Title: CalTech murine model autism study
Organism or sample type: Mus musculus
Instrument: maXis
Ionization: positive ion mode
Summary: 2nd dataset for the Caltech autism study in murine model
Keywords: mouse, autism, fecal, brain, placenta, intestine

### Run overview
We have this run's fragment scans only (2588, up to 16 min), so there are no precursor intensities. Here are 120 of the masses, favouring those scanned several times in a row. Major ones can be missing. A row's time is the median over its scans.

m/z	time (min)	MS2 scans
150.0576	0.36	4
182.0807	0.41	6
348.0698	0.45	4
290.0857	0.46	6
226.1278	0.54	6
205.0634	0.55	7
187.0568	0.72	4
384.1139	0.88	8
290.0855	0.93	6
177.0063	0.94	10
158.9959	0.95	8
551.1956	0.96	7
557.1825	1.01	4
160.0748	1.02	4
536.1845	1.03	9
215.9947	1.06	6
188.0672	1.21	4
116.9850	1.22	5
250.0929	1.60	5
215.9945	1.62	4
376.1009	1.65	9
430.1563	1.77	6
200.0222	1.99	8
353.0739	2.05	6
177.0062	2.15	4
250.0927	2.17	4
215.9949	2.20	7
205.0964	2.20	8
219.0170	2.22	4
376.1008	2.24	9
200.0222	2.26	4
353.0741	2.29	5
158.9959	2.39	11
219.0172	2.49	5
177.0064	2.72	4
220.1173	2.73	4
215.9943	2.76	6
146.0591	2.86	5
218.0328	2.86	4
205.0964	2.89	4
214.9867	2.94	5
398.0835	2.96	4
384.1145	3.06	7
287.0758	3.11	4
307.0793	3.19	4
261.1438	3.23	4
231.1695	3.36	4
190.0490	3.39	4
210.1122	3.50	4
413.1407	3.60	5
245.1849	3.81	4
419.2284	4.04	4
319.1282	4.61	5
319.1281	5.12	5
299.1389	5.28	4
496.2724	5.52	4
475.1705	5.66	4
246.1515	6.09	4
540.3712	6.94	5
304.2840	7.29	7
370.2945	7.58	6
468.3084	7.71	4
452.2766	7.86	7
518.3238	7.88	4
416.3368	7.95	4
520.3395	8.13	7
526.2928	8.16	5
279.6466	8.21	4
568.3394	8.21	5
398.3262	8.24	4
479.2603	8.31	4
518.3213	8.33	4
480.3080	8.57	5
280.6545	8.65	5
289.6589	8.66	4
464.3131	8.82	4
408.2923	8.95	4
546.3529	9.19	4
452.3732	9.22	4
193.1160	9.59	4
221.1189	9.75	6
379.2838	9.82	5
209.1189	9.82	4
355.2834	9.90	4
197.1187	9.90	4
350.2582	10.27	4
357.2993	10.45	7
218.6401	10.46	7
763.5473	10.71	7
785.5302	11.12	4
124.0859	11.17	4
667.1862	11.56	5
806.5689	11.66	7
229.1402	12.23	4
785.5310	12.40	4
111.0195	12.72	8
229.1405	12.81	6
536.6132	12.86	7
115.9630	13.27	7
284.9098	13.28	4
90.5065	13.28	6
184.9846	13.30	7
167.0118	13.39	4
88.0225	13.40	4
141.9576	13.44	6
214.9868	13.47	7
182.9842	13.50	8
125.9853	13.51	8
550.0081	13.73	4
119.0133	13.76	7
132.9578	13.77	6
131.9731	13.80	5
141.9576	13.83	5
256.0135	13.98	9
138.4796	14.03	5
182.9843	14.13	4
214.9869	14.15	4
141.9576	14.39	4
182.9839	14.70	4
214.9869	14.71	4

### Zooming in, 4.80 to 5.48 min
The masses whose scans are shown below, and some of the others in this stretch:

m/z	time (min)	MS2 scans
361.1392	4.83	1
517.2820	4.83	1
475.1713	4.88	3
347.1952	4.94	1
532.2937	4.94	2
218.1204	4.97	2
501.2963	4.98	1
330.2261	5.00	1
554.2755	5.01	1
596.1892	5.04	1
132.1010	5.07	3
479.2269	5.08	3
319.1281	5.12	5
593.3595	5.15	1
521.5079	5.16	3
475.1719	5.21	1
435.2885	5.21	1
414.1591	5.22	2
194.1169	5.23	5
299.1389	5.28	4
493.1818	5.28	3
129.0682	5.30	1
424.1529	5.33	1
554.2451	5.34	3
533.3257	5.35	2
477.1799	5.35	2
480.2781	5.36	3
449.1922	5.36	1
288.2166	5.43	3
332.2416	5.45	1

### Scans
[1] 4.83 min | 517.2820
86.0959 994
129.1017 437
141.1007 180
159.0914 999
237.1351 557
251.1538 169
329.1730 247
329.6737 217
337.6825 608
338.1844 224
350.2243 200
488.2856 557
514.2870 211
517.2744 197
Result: By mass alone: 129.1017 C6H13N2O+, 86.0959 C5H12N+. Possible markers: 86.0959 (leucine or isoleucine immonium).

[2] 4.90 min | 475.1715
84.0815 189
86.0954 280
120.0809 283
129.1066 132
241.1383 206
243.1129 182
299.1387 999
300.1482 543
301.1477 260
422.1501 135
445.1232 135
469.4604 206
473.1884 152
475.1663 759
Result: Losses from the precursor: C6H8O6 to 299.1387. By mass alone: 86.0954 C5H12N+. Possible markers: 86.0954 (leucine or isoleucine immonium).

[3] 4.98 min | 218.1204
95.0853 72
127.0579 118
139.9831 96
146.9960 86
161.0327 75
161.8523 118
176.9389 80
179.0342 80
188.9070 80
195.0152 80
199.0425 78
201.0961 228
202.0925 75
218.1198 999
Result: Ion formula probably C10H20NO2S+. A better scan would help confirm this.

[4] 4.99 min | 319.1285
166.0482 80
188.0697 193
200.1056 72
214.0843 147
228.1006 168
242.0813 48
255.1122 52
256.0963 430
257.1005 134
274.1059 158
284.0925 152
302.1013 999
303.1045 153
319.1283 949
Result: Ion formula C16H19N2O5+; adduct and structure open.
Peaks: m/z 166.0482 C8H8NO3+; m/z 188.0697 C11H10NO2+; m/z 200.1056 C13H14NO+; m/z 214.0843 C13H12NO2+; m/z 228.1006 C14H14NO2+ (C2H5NO3 lost); m/z 255.1122 C15H15N2O2+ (CH2O2 + H2O lost); m/z 256.0963 C15H14NO3+ (CH5NO2 lost); m/z 274.1059 C15H16NO4+ (CH3NO lost); m/z 302.1013 C16H16NO5+ (NH3 lost); m/z 319.1283 precursor

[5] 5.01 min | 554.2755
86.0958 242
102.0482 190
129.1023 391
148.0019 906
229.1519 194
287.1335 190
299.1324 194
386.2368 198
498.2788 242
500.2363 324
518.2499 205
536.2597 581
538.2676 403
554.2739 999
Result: Ion formula probably C26H45NNaO8S+.

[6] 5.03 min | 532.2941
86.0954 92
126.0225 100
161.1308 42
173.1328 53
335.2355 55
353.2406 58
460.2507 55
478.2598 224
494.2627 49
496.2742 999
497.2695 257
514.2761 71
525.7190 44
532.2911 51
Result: Ion formula C26H46NO8S+; adduct and structure open. A better scan would help confirm this.

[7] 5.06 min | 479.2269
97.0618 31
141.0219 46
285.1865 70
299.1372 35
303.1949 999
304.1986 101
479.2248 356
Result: Ion formula probably C25H35O9+.
Peaks: m/z 303.1949 C19H27O3+; m/z 479.2248 precursor
Ranked candidates for C25H34O9 [M+H]+: 4-Hadg, CC12CCC3C(CCC4=C(OC5OC(C(=O)O)C(O)C(O)C5O)C(=O)CCC43C)C1CCC2=O 0.15; other 0.85

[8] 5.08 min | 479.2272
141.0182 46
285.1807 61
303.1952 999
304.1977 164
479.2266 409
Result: Ion formula probably C25H35O9+. A better scan would help confirm this.

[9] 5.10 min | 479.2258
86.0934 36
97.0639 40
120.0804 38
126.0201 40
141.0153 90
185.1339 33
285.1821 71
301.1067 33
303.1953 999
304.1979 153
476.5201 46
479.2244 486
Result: Ion formula probably C25H35O9+. A better scan would help confirm this.

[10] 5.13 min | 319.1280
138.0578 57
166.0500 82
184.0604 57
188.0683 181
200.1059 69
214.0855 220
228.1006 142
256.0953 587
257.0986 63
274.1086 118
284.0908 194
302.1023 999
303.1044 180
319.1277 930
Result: Ion formula probably C16H19N2O5+. This spectrum alone may not be enough to confirm it.

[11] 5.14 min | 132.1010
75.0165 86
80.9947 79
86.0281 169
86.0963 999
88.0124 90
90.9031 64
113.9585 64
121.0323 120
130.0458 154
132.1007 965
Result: [M+H]+ of C6H13NO2; a weak lead is Leucine, CC(C)CC(N)C(=O)O or something close to it. Class: Carboxylic acids and derivatives. A better scan would help confirm this.
Peaks: m/z 86.0963 C5H12N+ (CH2O2 lost); m/z 132.1007 precursor

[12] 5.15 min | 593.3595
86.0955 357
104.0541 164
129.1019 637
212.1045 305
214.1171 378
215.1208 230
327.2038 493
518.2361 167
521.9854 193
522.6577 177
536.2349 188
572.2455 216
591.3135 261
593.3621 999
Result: By mass alone: 129.1019 C6H13N2O+, 86.0955 C5H12N+. Possible markers: 86.0955 (leucine or isoleucine immonium).

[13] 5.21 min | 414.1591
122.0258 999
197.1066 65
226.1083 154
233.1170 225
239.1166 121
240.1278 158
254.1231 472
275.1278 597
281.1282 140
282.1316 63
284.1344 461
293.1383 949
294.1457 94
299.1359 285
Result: No annotation.

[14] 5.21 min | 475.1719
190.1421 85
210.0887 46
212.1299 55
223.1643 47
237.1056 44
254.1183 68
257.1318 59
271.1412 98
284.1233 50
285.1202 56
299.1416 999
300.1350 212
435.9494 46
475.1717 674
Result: No confident match or formula.

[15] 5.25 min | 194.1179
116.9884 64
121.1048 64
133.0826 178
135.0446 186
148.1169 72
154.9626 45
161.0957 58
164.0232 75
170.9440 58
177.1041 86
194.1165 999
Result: Ion formula probably C11H16NO2+. A better scan would help confirm this.

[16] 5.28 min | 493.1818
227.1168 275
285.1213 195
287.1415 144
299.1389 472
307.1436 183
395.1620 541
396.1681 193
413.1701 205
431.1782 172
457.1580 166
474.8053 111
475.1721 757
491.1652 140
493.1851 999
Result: Losses from the precursor: 2 H2O to 457.1580.

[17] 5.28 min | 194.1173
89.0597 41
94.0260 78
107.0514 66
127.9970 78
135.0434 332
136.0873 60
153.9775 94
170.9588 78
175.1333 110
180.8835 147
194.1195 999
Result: Losses from the precursor: C3H9N to 135.0434. By mass alone: 89.0597 C4H9O2+.

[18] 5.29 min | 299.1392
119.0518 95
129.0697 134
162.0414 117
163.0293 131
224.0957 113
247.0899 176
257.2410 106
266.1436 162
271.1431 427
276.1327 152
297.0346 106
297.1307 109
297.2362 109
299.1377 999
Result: Losses from the precursor: CO to 271.1431. By mass alone: 129.0697 C10H9+.

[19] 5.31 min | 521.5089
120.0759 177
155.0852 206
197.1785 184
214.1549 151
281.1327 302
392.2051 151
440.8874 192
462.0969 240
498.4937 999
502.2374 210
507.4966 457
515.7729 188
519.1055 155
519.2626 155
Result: By mass alone: 155.0852 C12H11+.

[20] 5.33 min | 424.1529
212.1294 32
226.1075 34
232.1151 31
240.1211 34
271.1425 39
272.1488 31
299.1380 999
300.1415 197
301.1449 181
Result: Ion formula probably C19H26N3O6S+.
Peaks: m/z 299.1380 C17H19N2O3+

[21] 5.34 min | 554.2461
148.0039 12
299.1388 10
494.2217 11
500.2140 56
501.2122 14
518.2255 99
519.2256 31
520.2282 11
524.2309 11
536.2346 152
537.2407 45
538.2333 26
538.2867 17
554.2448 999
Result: Losses from the precursor: H2O to 536.2346, 3 H2O to 500.2140.

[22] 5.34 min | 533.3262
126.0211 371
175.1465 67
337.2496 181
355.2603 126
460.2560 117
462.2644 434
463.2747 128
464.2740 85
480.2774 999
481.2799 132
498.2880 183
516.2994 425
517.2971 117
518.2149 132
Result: Ion formula probably C26H49N2O7S+.

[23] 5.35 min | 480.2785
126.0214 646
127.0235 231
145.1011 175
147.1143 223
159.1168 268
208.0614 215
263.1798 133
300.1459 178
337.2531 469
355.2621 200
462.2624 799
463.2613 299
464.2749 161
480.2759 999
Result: Ion formula probably C26H42NO5S+. Possibly formed in the source.

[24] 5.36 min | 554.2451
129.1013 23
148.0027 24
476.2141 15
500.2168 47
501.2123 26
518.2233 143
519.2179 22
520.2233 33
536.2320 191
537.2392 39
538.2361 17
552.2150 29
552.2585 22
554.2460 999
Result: Ion formula probably C30H34F2N3O5+.
Peaks: m/z 129.1013 C6H13N2O+; m/z 476.2141 C27H30N3O5+ (C3H4F2 lost); m/z 518.2233 C30H30F2N3O3+ (2 H2O lost); m/z 520.2233 C29H31FN3O5+ (CH3F lost); m/z 536.2320 C30H32F2N3O4+ (H2O lost); m/z 537.2392 C30H33F2N3O4+•; m/z 554.2460 precursor

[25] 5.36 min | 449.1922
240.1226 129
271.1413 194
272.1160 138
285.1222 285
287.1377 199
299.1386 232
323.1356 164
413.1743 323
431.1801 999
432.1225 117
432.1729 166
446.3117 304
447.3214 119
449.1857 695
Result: Losses from the precursor: H2O to 431.1801, C6H10O5 to 287.1377.

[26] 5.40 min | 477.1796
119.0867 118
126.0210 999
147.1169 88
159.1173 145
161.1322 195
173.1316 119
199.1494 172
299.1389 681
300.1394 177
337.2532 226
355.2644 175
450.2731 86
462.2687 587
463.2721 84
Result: By mass alone: 173.1316 C13H17+, 161.1322 C12H17+.

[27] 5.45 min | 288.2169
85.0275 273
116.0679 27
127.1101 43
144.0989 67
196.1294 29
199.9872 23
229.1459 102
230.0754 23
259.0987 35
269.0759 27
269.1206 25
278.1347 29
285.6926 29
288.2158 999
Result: Ion formula C15H30NO4+; adduct and structure open. Class: Fatty Acyls.
Peaks: m/z 85.0275 C4H5O2+; m/z 127.1101 C8H15O+; m/z 288.2158 precursor

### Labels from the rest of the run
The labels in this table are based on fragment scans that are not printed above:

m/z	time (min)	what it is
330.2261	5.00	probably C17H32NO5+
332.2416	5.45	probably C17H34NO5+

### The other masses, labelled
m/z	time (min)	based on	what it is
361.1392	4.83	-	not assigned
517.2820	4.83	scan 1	not assigned
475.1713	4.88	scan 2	not assigned
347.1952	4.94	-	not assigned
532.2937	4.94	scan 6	probably C26H46NO8S+
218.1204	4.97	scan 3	tentatively C10H20NO2S+
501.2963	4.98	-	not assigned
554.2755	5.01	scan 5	tentatively C26H45NNaO8S+
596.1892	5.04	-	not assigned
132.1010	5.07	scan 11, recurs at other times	tentatively Leucine or an isomer, C6H13NO2 [M+H]+ (perhaps background, or a peak's tail)
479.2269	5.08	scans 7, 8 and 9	tentatively C25H35O9+
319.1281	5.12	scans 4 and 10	C16H19N2O5+
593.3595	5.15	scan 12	not assigned
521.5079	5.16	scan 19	not assigned
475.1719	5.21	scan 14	not assigned
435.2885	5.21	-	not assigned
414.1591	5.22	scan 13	not assigned
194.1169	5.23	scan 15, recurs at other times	tentatively C11H16NO2+ (perhaps background, or a peak's tail)
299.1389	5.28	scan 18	not assigned
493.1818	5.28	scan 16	not assigned
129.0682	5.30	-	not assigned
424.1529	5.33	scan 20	tentatively C19H26N3O6S+
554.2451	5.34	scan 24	tentatively C30H34F2N3O5+
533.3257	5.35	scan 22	tentatively C26H49N2O7S+
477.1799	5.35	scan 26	not assigned
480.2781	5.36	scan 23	tentatively C26H42NO5S+
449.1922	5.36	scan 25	not assigned
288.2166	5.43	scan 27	C15H30NO4+